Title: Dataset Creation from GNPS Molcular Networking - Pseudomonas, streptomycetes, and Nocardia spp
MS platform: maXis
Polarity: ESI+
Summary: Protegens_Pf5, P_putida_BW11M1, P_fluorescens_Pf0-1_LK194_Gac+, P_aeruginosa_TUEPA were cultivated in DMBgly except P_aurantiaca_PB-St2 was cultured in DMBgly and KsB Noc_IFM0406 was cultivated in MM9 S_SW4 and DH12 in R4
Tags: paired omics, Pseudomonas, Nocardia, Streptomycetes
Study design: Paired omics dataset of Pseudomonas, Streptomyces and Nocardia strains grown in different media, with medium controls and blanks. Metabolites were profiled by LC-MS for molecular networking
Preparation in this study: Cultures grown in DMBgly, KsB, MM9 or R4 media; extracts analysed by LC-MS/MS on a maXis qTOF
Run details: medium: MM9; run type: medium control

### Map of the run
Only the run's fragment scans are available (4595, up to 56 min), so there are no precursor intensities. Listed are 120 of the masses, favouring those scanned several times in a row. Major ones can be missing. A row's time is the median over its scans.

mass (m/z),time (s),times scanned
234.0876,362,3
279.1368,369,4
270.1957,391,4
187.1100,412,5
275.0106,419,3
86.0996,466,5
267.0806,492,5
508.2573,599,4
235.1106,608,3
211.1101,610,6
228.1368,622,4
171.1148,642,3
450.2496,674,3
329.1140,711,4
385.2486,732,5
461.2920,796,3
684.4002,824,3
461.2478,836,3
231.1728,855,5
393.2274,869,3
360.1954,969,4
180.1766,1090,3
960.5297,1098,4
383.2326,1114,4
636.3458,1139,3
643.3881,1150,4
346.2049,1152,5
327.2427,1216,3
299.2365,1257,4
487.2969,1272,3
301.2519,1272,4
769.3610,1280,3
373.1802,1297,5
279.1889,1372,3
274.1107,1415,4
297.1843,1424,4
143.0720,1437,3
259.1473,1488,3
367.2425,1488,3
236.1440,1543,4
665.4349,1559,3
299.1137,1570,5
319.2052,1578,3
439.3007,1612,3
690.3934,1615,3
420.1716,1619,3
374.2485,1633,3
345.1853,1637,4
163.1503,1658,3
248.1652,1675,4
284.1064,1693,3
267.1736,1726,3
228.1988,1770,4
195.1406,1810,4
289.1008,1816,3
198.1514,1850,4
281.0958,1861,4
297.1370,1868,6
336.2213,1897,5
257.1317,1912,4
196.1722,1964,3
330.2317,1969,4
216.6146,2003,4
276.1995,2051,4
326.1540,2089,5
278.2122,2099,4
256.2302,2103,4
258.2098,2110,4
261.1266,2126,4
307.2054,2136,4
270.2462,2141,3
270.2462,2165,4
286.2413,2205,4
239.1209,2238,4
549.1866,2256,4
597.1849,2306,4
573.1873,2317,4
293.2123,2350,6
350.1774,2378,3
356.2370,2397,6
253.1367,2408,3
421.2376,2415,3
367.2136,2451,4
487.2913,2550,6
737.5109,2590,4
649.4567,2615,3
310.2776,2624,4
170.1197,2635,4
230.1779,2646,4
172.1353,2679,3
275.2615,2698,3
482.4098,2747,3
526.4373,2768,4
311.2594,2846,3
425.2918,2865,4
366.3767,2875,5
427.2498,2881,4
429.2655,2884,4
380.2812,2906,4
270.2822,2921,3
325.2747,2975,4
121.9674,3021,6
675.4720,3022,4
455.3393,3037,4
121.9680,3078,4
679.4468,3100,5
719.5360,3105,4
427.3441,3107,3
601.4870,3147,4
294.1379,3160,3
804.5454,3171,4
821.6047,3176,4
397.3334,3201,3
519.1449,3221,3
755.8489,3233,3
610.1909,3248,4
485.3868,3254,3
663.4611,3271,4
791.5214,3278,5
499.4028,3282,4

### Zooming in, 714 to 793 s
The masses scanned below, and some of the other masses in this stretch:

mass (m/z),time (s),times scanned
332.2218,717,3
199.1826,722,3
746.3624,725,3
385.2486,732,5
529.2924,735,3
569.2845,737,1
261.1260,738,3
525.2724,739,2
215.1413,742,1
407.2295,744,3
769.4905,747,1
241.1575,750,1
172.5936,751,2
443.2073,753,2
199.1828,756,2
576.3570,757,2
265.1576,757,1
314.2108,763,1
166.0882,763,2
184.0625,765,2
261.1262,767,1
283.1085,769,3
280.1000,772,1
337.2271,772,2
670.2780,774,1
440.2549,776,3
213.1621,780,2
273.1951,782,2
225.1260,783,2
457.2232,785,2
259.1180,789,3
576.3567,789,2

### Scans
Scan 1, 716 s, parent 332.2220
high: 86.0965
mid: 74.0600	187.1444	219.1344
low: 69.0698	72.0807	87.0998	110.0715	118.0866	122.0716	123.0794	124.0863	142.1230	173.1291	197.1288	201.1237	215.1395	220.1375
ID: [M+H]+ of C15H29N3O5; a weak lead is Ile-Thr-Val, CCC(C)C(N)C(=O)NC(C(=O)NC(C(=O)O)C(C)C)C(C)O or something close to it. Likely class: Polypeptides.
Peaks: 219.1344 = C9H19N2O4+; 215.1395 = C10H19N2O3+; 201.1237 = C9H17N2O3+; 187.1444 = C9H19N2O2+; 173.1291 = C8H17N2O2+; 142.1230 = C8H16NO+; 118.0866 = C5H12NO2+; 110.0715 = C5H8N3+; 86.0965 = C5H12N+; 74.0600 = C3H8NO+; 72.0807 = C4H10N+
Chance of each structure for C15H29N3O5 [M+H]+: Ile-Thr-Val, CCC(C)C(N)C(=O)NC(C(=O)NC(C(=O)O)C(C)C)C(C)O 0.41; Leu-Thr-Val, CC(C)CC(N)C(=O)NC(C(=O)NC(C(=O)O)C(C)C)C(C)O 0.07; something else 0.52

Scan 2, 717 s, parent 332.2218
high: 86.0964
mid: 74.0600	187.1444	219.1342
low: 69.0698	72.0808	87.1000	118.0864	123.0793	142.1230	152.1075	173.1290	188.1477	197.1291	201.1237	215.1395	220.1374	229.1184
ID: [M+H]+ of C15H29N3O5; a weak lead is Ile-Thr-Val, CCC(C)C(N)C(=O)NC(C(=O)NC(C(=O)O)C(C)C)C(C)O or something close to it.
Peaks: 219.1342 = C9H19N2O4+; 215.1395 = C10H19N2O3+; 201.1237 = C9H17N2O3+; 187.1444 = C9H19N2O2+; 173.1290 = C8H17N2O2+; 142.1230 = C8H16NO+; 118.0864 = C5H12NO2+; 86.0964 = C5H12N+; 74.0600 = C3H8NO+; 72.0808 = C4H10N+
Chance of each structure for C15H29N3O5 [M+H]+: Ile-Thr-Val, CCC(C)C(N)C(=O)NC(C(=O)NC(C(=O)O)C(C)C)C(C)O 0.41; Leu-Thr-Val, CC(C)CC(N)C(=O)NC(C(=O)NC(C(=O)O)C(C)C)C(C)O 0.07; something else 0.52

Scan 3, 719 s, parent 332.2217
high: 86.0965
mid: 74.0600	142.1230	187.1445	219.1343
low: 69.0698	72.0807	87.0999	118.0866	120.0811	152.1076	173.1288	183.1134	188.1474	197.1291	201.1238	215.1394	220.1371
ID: [M+H]+ of C15H29N3O5; a weak lead is Ile-Thr-Val, CCC(C)C(N)C(=O)NC(C(=O)NC(C(=O)O)C(C)C)C(C)O or something close to it.
Peaks: 219.1343 = C9H19N2O4+; 215.1394 = C10H19N2O3+; 201.1238 = C9H17N2O3+; 187.1445 = C9H19N2O2+; 173.1288 = C8H17N2O2+; 142.1230 = C8H16NO+; 118.0866 = C5H12NO2+; 86.0965 = C5H12N+; 74.0600 = C3H8NO+; 72.0807 = C4H10N+
Chance of each structure for C15H29N3O5 [M+H]+: Ile-Thr-Val, CCC(C)C(N)C(=O)NC(C(=O)NC(C(=O)O)C(C)C)C(C)O 0.41; Leu-Thr-Val, CC(C)CC(N)C(=O)NC(C(=O)NC(C(=O)O)C(C)C)C(C)O 0.07; something else 0.52

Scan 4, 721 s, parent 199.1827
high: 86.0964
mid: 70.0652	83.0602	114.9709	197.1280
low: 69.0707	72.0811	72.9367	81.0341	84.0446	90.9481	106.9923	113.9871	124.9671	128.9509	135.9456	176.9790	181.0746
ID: Low-mass fragments fit 72.0811 C4H10N+.

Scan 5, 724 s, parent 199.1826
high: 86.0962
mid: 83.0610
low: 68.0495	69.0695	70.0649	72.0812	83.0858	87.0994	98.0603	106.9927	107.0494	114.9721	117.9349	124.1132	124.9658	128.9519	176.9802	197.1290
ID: Best ion formula, uncertain: C11H23N2O+. This spectrum alone may not be enough to confirm it.
Peaks: 98.0603 = C5H8NO+; 86.0962 = C5H12N+; 83.0610 = C4H7N2+; 72.0812 = C4H10N+; 70.0649 = C4H8N+; 69.0695 = C5H9+

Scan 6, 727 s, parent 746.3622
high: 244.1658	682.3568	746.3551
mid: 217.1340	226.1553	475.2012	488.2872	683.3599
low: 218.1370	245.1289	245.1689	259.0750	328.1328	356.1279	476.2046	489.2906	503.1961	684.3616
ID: Likely formula C35H51N7O9S ([M+H]+, ion C35H52N7O9S+).
Peaks: 746.3551 = C35H52N7O9S+ (precursor); 682.3568 = C34H48N7O8+ (loss of CH4OS); 503.1961 = C24H31N4O6S+; 245.1289 = C14H17N2O2+; 244.1658 = C11H22N3O3+; 226.1553 = C11H20N3O2+; 217.1340 = C13H17N2O+
Chance of each structure for C35H51N7O9S [M+H]+: CS(=O)CCC(NC(=O)C1CCC(=O)N1)C(=O)N1CCCC1C(=O)NC(Cc1ccccc1)C(=O)N1CCCC1C(=O)NC(CCCCN)C(=O)O (in silico) 0.20; something else 0.80

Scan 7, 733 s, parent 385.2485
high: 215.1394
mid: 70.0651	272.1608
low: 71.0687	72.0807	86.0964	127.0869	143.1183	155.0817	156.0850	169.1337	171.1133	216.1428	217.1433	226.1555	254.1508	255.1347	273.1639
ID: Likely formula C18H32N4O5 ([M+H]+, ion C18H33N4O5+). Likely class: Polypeptides.
Peaks: 272.1608 = C12H22N3O4+; 215.1394 = C10H19N2O3+; 155.0817 = C7H11N2O2+; 127.0869 = C6H11N2O+; 86.0964 = C5H12N+; 70.0651 = C4H8N+
Chance of each structure for C18H32N4O5 [M+H]+: CC(C)CC(N)C(=O)NCC(=O)N1CCCC1C(=O)NC(C(=O)O)C(C)C (in silico) 0.06; CCC(C)C(N)C(=O)NCC(=O)N1CCCC1C(=O)NC(C(=O)O)C(C)C (in silico) 0.04; something else 0.90

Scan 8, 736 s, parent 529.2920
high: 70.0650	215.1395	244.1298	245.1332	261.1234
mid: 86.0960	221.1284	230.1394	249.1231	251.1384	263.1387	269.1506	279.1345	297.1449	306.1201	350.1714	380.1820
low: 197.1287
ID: Low-mass fragments fit 86.0960 C5H12N+, 70.0650 C4H8N+. Possible markers: 86.0960 (leucine or isoleucine immonium), 70.0650 (proline immonium). Ranked ion formulas (unconfirmed): C24H41N4O9+, score 0.18.

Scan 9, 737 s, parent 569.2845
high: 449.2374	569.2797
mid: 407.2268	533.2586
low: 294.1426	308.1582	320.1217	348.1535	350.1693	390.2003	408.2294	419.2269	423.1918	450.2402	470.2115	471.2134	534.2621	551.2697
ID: Mass differences fit 2 H2O to 533.2586, C6H10O5 to 407.2268.

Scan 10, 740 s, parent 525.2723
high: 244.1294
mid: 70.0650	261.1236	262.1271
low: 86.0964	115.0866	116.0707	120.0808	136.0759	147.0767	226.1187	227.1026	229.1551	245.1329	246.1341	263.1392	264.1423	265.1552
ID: Best ion formula, uncertain: C23H37N6O8+.
Peaks: 265.1552 = C14H21N2O3+; 263.1392 = C14H19N2O3+; 261.1236 = C14H17N2O3+; 244.1294 = C10H18N3O4+; 227.1026 = C10H15N2O4+; 147.0767 = C5H11N2O3+; 120.0808 = C8H10N+; 86.0964 = C5H12N+; 70.0650 = C4H8N+

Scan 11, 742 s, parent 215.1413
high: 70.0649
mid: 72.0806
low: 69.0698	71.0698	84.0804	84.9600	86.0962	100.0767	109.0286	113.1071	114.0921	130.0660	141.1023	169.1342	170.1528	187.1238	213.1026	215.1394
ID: [M+H]+ of C10H18N2O3; a weak lead is H-Pro-Val-OH, CC(C)C(NC(=O)C1CCCN1)C(=O)O or something close to it. Likely class: Carboxylic acids and derivatives.
Peaks: 215.1394 = C10H19N2O3+ (precursor); 86.0962 = C5H12N+; 72.0806 = C4H10N+; 70.0649 = C4H8N+
Chance of each structure for C10H18N2O3 [M+H]+: H-Pro-Val-OH, CC(C)C(NC(=O)C1CCCN1)C(=O)O 0.38; something else 0.62

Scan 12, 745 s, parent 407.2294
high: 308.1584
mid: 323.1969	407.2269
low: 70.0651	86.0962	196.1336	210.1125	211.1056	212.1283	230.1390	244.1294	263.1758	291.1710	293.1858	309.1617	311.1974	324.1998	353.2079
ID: Likely formula C18H32N4O5 ([M+Na]+, ion C18H32N4NaO5+). Likely class: Polypeptides.
Peaks: 407.2269 = C18H32N4NaO5+ (precursor); 353.2079 = C18H29N2O5+ (loss of H3N2Na); 323.1969 = C17H27N2O4+ (loss of CH5N2NaO); 311.1974 = C16H27N2O4+ (loss of C2H5N2NaO); 308.1584 = C13H23N3NaO4+ (loss of C5H9NO); 291.1710 = C16H23N2O3+; 263.1758 = C15H23N2O2+; 244.1294 = C10H18N3O4+; 230.1390 = C11H20NO4+; 212.1283 = C11H18NO3+; 211.1056 = C8H16N2NaO3+; 210.1125 = C11H16NO3+; 86.0962 = C5H12N+; 70.0651 = C4H8N+

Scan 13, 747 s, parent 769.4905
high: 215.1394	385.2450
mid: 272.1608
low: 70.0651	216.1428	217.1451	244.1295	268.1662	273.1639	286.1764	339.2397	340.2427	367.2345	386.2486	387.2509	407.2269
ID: Comes out with scan 12, and the two masses fit one molecule, C18H32N4O5, as [M+Na]+ there and [2M+H]+ here. The ion is then C36H65N8O10+.
Peaks: 339.2397 = C17H31N4O3+; 272.1608 = C12H22N3O4+; 268.1662 = C13H22N3O3+; 215.1394 = C10H19N2O3+

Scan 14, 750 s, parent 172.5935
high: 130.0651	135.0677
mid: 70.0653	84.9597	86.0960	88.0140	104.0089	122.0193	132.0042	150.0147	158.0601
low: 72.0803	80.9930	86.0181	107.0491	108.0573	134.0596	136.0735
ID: No annotation.

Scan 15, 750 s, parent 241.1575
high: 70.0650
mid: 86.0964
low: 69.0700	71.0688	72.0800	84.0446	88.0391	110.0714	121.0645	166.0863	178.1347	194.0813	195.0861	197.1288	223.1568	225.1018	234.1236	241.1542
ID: The ion is C12H21N2O3+.
Peaks: 241.1542 = C12H21N2O3+ (precursor); 86.0964 = C5H12N+; 84.0446 = C4H6NO+; 70.0650 = C4H8N+
Chance of each structure for C12H20N2O3 [M+H]+: O=C(NC1(C(=O)O)CCCCC1)C1CCCN1 0.41; something else 0.59

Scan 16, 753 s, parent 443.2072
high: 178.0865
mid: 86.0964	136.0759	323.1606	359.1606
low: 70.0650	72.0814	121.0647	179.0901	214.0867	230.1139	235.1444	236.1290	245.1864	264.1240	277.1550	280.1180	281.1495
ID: Best ion formula, uncertain: C20H31N2O9+.
Peaks: 359.1606 = C19H23N2O5+; 323.1606 = C16H23N2O5+; 281.1495 = C14H21N2O4+; 280.1180 = C14H18NO5+; 277.1550 = C15H21N2O3+; 264.1240 = C14H18NO4+; 245.1864 = C12H25N2O3+; 236.1290 = C13H18NO3+; 235.1444 = C13H19N2O2+; 214.0867 = C13H12NO2+; 178.0865 = C10H12NO2+; 136.0759 = C8H10NO+; 121.0647 = C8H9O+; 86.0964 = C5H12N+; 72.0814 = C4H10N+; 70.0650 = C4H8N+

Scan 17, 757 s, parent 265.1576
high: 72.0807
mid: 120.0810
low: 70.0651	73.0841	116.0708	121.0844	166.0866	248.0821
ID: Likely Valylphenylalanine, CC(C)C(N)C(=O)NC(Cc1ccccc1)C(=O)O or a close isomer (C14H20N2O3, [M+H]+).
Peaks: 166.0866 = C9H12NO2+ (loss of C5H9NO); 120.0810 = C8H10N+; 116.0708 = C5H10NO2+; 72.0807 = C4H10N+; 70.0651 = C4H8N+

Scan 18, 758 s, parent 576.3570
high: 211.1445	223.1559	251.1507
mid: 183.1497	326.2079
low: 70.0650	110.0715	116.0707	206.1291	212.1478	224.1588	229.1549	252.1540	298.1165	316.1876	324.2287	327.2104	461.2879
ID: Likely formula C28H45N7O6 ([M+H]+, ion C28H46N7O6+).
Peaks: 461.2879 = C23H37N6O4+; 324.2287 = C17H30N3O3+; 251.1507 = C12H19N4O2+; 229.1549 = C11H21N2O3+; 223.1559 = C11H19N4O+; 211.1445 = C11H19N2O2+; 206.1291 = C11H16N3O+; 183.1497 = C10H19N2O+; 116.0707 = C5H10NO2+; 110.0715 = C5H8N3+; 70.0650 = C4H8N+

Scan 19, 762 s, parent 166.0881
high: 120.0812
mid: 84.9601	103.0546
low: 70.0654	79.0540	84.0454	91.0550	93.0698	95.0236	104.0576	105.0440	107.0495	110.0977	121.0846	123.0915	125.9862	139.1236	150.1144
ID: Likely formula C9H11NO2 ([M+H]+, ion C9H12NO2+).
Peaks: 120.0812 = C8H10N+ (loss of CH2O2); 103.0546 = C8H7+ (loss of CH5NO2); 93.0698 = C7H9+ (loss of C2H3NO2); 79.0540 = C6H7+ (loss of C3H5NO2)
Chance of each structure for C9H11NO2 [M+H]+: Phenylalanine, NC(Cc1ccccc1)C(=O)O 0.41; something else 0.59

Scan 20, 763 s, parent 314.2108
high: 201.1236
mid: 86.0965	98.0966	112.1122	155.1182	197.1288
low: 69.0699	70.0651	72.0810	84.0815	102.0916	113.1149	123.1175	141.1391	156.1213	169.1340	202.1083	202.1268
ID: Likely formula C15H27N3O4 ([M+H]+, ion C15H28N3O4+).
Peaks: 201.1236 = C9H17N2O3+; 197.1288 = C10H17N2O2+; 169.1340 = C9H17N2O+; 155.1182 = C8H15N2O+; 141.1391 = C8H17N2+; 112.1122 = C7H14N+; 102.0916 = C5H12NO+; 98.0966 = C6H12N+; 86.0965 = C5H12N+; 72.0810 = C4H10N+; 69.0699 = C5H9+

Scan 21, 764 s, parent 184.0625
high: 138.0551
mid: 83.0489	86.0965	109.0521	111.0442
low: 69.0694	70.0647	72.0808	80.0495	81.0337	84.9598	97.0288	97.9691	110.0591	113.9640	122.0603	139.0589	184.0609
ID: Likely formula C8H9NO4 ([M+H]+, ion C8H10NO4+).
Peaks: 184.0609 = C8H10NO4+ (precursor); 138.0551 = C7H8NO2+ (loss of CH2O2); 122.0603 = C7H8NO+ (loss of CH2O3); 111.0442 = C6H7O2+ (loss of C2H3NO2); 109.0521 = C6H7NO+•; 97.0288 = C5H5O2+ (loss of C3H5NO2); 83.0489 = C5H7O+; 81.0337 = C5H5O+; 80.0495 = C5H6N+; 70.0647 = C4H8N+; 69.0694 = C5H9+

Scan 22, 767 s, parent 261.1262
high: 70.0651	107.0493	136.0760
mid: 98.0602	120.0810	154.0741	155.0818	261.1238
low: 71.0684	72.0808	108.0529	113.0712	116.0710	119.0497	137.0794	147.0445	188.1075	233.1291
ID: The ion is C14H17N2O3+.
Peaks: 261.1238 = C14H17N2O3+ (precursor); 233.1291 = C13H17N2O2+ (loss of CO); 188.1075 = C12H14NO+ (loss of C2H3NO2); 155.0818 = C7H11N2O2+; 154.0741 = C7H10N2O2+•; 147.0445 = C9H7O2+; 136.0760 = C8H10NO+; 120.0810 = C8H10N+; 119.0497 = C8H7O+; 116.0710 = C5H10NO2+; 113.0712 = C5H9N2O+; 107.0493 = C7H7O+; 98.0602 = C5H8NO+; 72.0808 = C4H10N+; 70.0651 = C4H8N+

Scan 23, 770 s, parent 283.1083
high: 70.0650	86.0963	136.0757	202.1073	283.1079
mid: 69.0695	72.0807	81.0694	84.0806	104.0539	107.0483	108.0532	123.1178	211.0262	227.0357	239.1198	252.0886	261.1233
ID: Low-mass fragments fit 136.0757 C8H10NO+, 86.0963 C5H12N+, 84.0806 C5H10N+, 81.0694 C6H9+, 72.0807 C4H10N+, 70.0650 C4H8N+, 69.0695 C5H9+. Possible markers: 136.0757 (tyrosine immonium), 86.0963 (leucine or isoleucine immonium), 84.0806 (lysine or pipecolate immonium).

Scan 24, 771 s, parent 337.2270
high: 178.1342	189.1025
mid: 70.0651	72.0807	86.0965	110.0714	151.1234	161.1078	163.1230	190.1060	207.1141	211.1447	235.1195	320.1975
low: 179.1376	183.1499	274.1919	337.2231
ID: Likely formula C17H28N4O3 ([M+H]+, ion C17H29N4O3+).
Peaks: 337.2231 = C17H29N4O3+ (precursor); 320.1975 = C17H26N3O3+ (loss of NH3); 274.1919 = C16H24N3O+ (loss of CH5NO2); 235.1195 = C11H15N4O2+; 211.1447 = C11H19N2O2+; 189.1025 = C11H13N2O+; 183.1499 = C10H19N2O+; 178.1342 = C10H16N3+; 163.1230 = C10H15N2+; 161.1078 = C10H13N2+; 151.1234 = C9H15N2+; 110.0714 = C5H8N3+; 86.0965 = C5H12N+; 72.0807 = C4H10N+; 70.0651 = C4H8N+

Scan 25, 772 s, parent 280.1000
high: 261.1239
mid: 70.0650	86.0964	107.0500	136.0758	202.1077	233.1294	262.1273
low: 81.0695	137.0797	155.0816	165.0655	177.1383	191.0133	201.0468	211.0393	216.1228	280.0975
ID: Low-mass fragments fit 155.0816 C7H11N2O2+, 136.0758 C8H10NO+, 86.0964 C5H12N+, 81.0695 C6H9+, 70.0650 C4H8N+. Possible markers: 136.0758 (tyrosine immonium), 86.0964 (leucine or isoleucine immonium), 70.0650 (proline immonium).

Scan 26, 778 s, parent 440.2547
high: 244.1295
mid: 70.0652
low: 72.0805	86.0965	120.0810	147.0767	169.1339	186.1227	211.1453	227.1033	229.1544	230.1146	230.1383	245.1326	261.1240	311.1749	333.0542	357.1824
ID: Likely formula C20H33N5O6 ([M+H]+, ion C20H34N5O6+).
Peaks: 311.1749 = C19H23N2O2+; 261.1240 = C14H17N2O3+; 244.1295 = C10H18N3O4+; 230.1383 = C11H20NO4+; 230.1146 = C9H16N3O4+; 229.1544 = C11H21N2O3+; 227.1033 = C10H15N2O4+; 211.1453 = C11H19N2O2+; 169.1339 = C9H17N2O+; 147.0767 = C5H11N2O3+; 120.0810 = C8H10N+; 86.0965 = C5H12N+; 72.0805 = C4H10N+; 70.0652 = C4H8N+
Chance of each structure for C20H33N5O6 [M+H]+: CC(C)C(NC(=O)C1CCCN1)C(=O)N1CCCC1C(=O)NC(CCC(N)=O)C(=O)O (in silico) 0.15; CC(C)C(N)C(=O)N1CCCC1C(=O)N1CCCC1C(=O)NC(CCC(N)=O)C(=O)O (in silico) 0.05; something else 0.80

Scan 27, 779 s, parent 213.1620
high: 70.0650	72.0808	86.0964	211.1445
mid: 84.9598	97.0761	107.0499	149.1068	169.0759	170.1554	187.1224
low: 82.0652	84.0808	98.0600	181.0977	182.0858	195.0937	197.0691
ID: Best ion formula, uncertain: C11H21N2O2+.
Peaks: 149.1068 = C9H13N2+; 107.0499 = C7H7O+; 98.0600 = C5H8NO+; 97.0761 = C5H9N2+; 86.0964 = C5H12N+; 84.0808 = C5H10N+; 82.0652 = C5H8N+; 72.0808 = C4H10N+; 70.0650 = C4H8N+

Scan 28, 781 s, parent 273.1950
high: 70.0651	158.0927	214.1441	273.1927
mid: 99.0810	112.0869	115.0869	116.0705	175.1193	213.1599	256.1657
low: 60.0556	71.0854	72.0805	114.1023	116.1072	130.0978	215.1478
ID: [M+H]+ of C12H24N4O3; a weak lead is Arg-C6:0, CCCCCC(=O)NC(CCCNC(=N)N)C(=O)O or something close to it. This structure is predicted, not taken from a compound database.
Peaks: 273.1927 = C12H25N4O3+ (precursor); 256.1657 = C12H22N3O3+ (loss of NH3); 214.1441 = C11H20NO3+ (loss of CH5N3); 213.1599 = C11H21N2O2+ (loss of CH4N2O); 175.1193 = C6H15N4O2+ (loss of C6H10O); 158.0927 = C6H12N3O2+; 130.0978 = C5H12N3O+; 116.1072 = C6H14NO+; 116.0705 = C5H10NO2+; 115.0869 = C5H11N2O+; 114.1023 = C5H12N3+; 112.0869 = C5H10N3+; 99.0810 = C6H11O+; 72.0805 = C4H10N+; 71.0854 = C5H11+; 70.0651 = C4H8N+

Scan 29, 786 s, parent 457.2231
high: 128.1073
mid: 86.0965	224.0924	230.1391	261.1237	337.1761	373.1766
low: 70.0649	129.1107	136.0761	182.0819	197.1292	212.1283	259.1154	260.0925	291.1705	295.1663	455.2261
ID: Best ion formula, uncertain: C21H33N2O9+.
Peaks: 373.1766 = C20H25N2O5+; 337.1761 = C17H25N2O5+; 295.1663 = C15H23N2O4+; 291.1705 = C16H23N2O3+; 261.1237 = C14H17N2O3+; 230.1391 = C11H20NO4+; 224.0924 = C11H14NO4+; 212.1283 = C11H18NO3+; 197.1292 = C10H17N2O2+; 182.0819 = C9H12NO3+; 136.0761 = C8H10NO+; 128.1073 = C7H14NO+; 86.0965 = C5H12N+; 70.0649 = C4H8N+

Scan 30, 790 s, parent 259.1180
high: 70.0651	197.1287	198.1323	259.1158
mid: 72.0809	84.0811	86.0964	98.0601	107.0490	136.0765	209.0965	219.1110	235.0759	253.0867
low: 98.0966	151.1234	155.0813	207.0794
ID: Low-mass fragments fit 151.1234 C9H15N2+, 107.0490 C7H7O+, 98.0966 C6H12N+, 98.0601 C5H8NO+, 86.0964 C5H12N+, 84.0811 C5H10N+, 72.0809 C4H10N+, 70.0651 C4H8N+. Possible markers: 86.0964 (leucine or isoleucine immonium), 84.0811 (lysine or pipecolate immonium), 70.0651 (proline immonium).

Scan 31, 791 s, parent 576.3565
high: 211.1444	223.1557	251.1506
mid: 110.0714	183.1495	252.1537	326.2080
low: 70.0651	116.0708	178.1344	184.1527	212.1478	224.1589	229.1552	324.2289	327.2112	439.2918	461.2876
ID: Likely formula C28H45N7O6 ([M+H]+, ion C28H46N7O6+).
Peaks: 461.2876 = C23H37N6O4+; 324.2289 = C17H30N3O3+; 251.1506 = C12H19N4O2+; 229.1552 = C11H21N2O3+; 223.1557 = C11H19N4O+; 211.1444 = C11H19N2O2+; 183.1495 = C10H19N2O+; 178.1344 = C10H16N3+; 116.0708 = C5H10NO2+; 110.0714 = C5H8N3+; 70.0651 = C4H8N+
Chance of each structure for C28H45N7O6 [M+H]+: CC(C)CC(NC(=O)C1CCCN1C(=O)C(CC(C)C)NC(=O)C(N)Cc1cnc[nH]1)C(=O)N1CCCC1C(=O)O 0.13; CCC(C)C(NC(=O)C1CCCN1C(=O)C(NC(=O)C(N)Cc1cnc[nH]1)C(C)CC)C(=O)N1CCCC1C(=O)O (in silico) 0.04; CCC(C)C(NC(=O)C(N)Cc1cnc[nH]1)C(=O)N1CCCC1C(=O)NC(CC(C)C)C(=O)N1CCCC1C(=O)O (in silico) 0.03; something else 0.80

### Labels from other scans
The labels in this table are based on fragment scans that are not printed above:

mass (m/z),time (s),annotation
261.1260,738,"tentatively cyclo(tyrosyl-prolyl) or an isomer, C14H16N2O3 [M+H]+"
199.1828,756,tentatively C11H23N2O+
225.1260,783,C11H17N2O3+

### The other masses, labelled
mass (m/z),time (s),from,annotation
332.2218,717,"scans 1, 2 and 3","tentatively Ile-Thr-Val or an isomer, C15H29N3O5 [M+H]+"
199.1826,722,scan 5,tentatively C11H23N2O+
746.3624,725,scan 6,probably C35H51N7O9S [M+H]+
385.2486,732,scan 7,probably C18H32N4O5 [M+H]+
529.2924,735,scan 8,unassigned
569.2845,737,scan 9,unassigned
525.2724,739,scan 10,tentatively C23H37N6O8+
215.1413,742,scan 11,"tentatively H-Pro-Val-OH or an isomer, C10H18N2O3 [M+H]+"
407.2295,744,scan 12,probably C18H32N4O5 [M+Na]+
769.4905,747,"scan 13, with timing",probably [2M+H]+ of the molecule that gives 407.2295 (C18H32N4O5)
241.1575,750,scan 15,C12H21N2O3+
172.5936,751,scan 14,unassigned
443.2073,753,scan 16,tentatively C20H31N2O9+
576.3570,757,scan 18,probably C28H45N7O6 [M+H]+
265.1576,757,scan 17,"likely Valylphenylalanine or an isomer, C14H20N2O3 [M+H]+"
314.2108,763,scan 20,probably C15H27N3O4 [M+H]+
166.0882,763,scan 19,probably C9H11NO2 [M+H]+
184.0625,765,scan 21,probably C8H9NO4 [M+H]+
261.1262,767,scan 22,C14H17N2O3+
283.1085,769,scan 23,unassigned
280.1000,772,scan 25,unassigned
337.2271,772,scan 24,probably C17H28N4O3 [M+H]+
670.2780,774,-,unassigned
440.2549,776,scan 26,probably C20H33N5O6 [M+H]+
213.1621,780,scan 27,tentatively C11H21N2O2+
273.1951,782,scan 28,"tentatively Arg-C6:0 or an isomer, C12H24N4O3 [M+H]+"
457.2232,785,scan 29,tentatively C21H33N2O9+
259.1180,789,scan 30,unassigned
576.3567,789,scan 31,probably C28H45N7O6 [M+H]+

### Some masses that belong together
- At 744 s, 2 masses probably come from one molecule, C18H32N4O5: 407.2295 [M+Na]+ and 769.4905 [2M+H]+.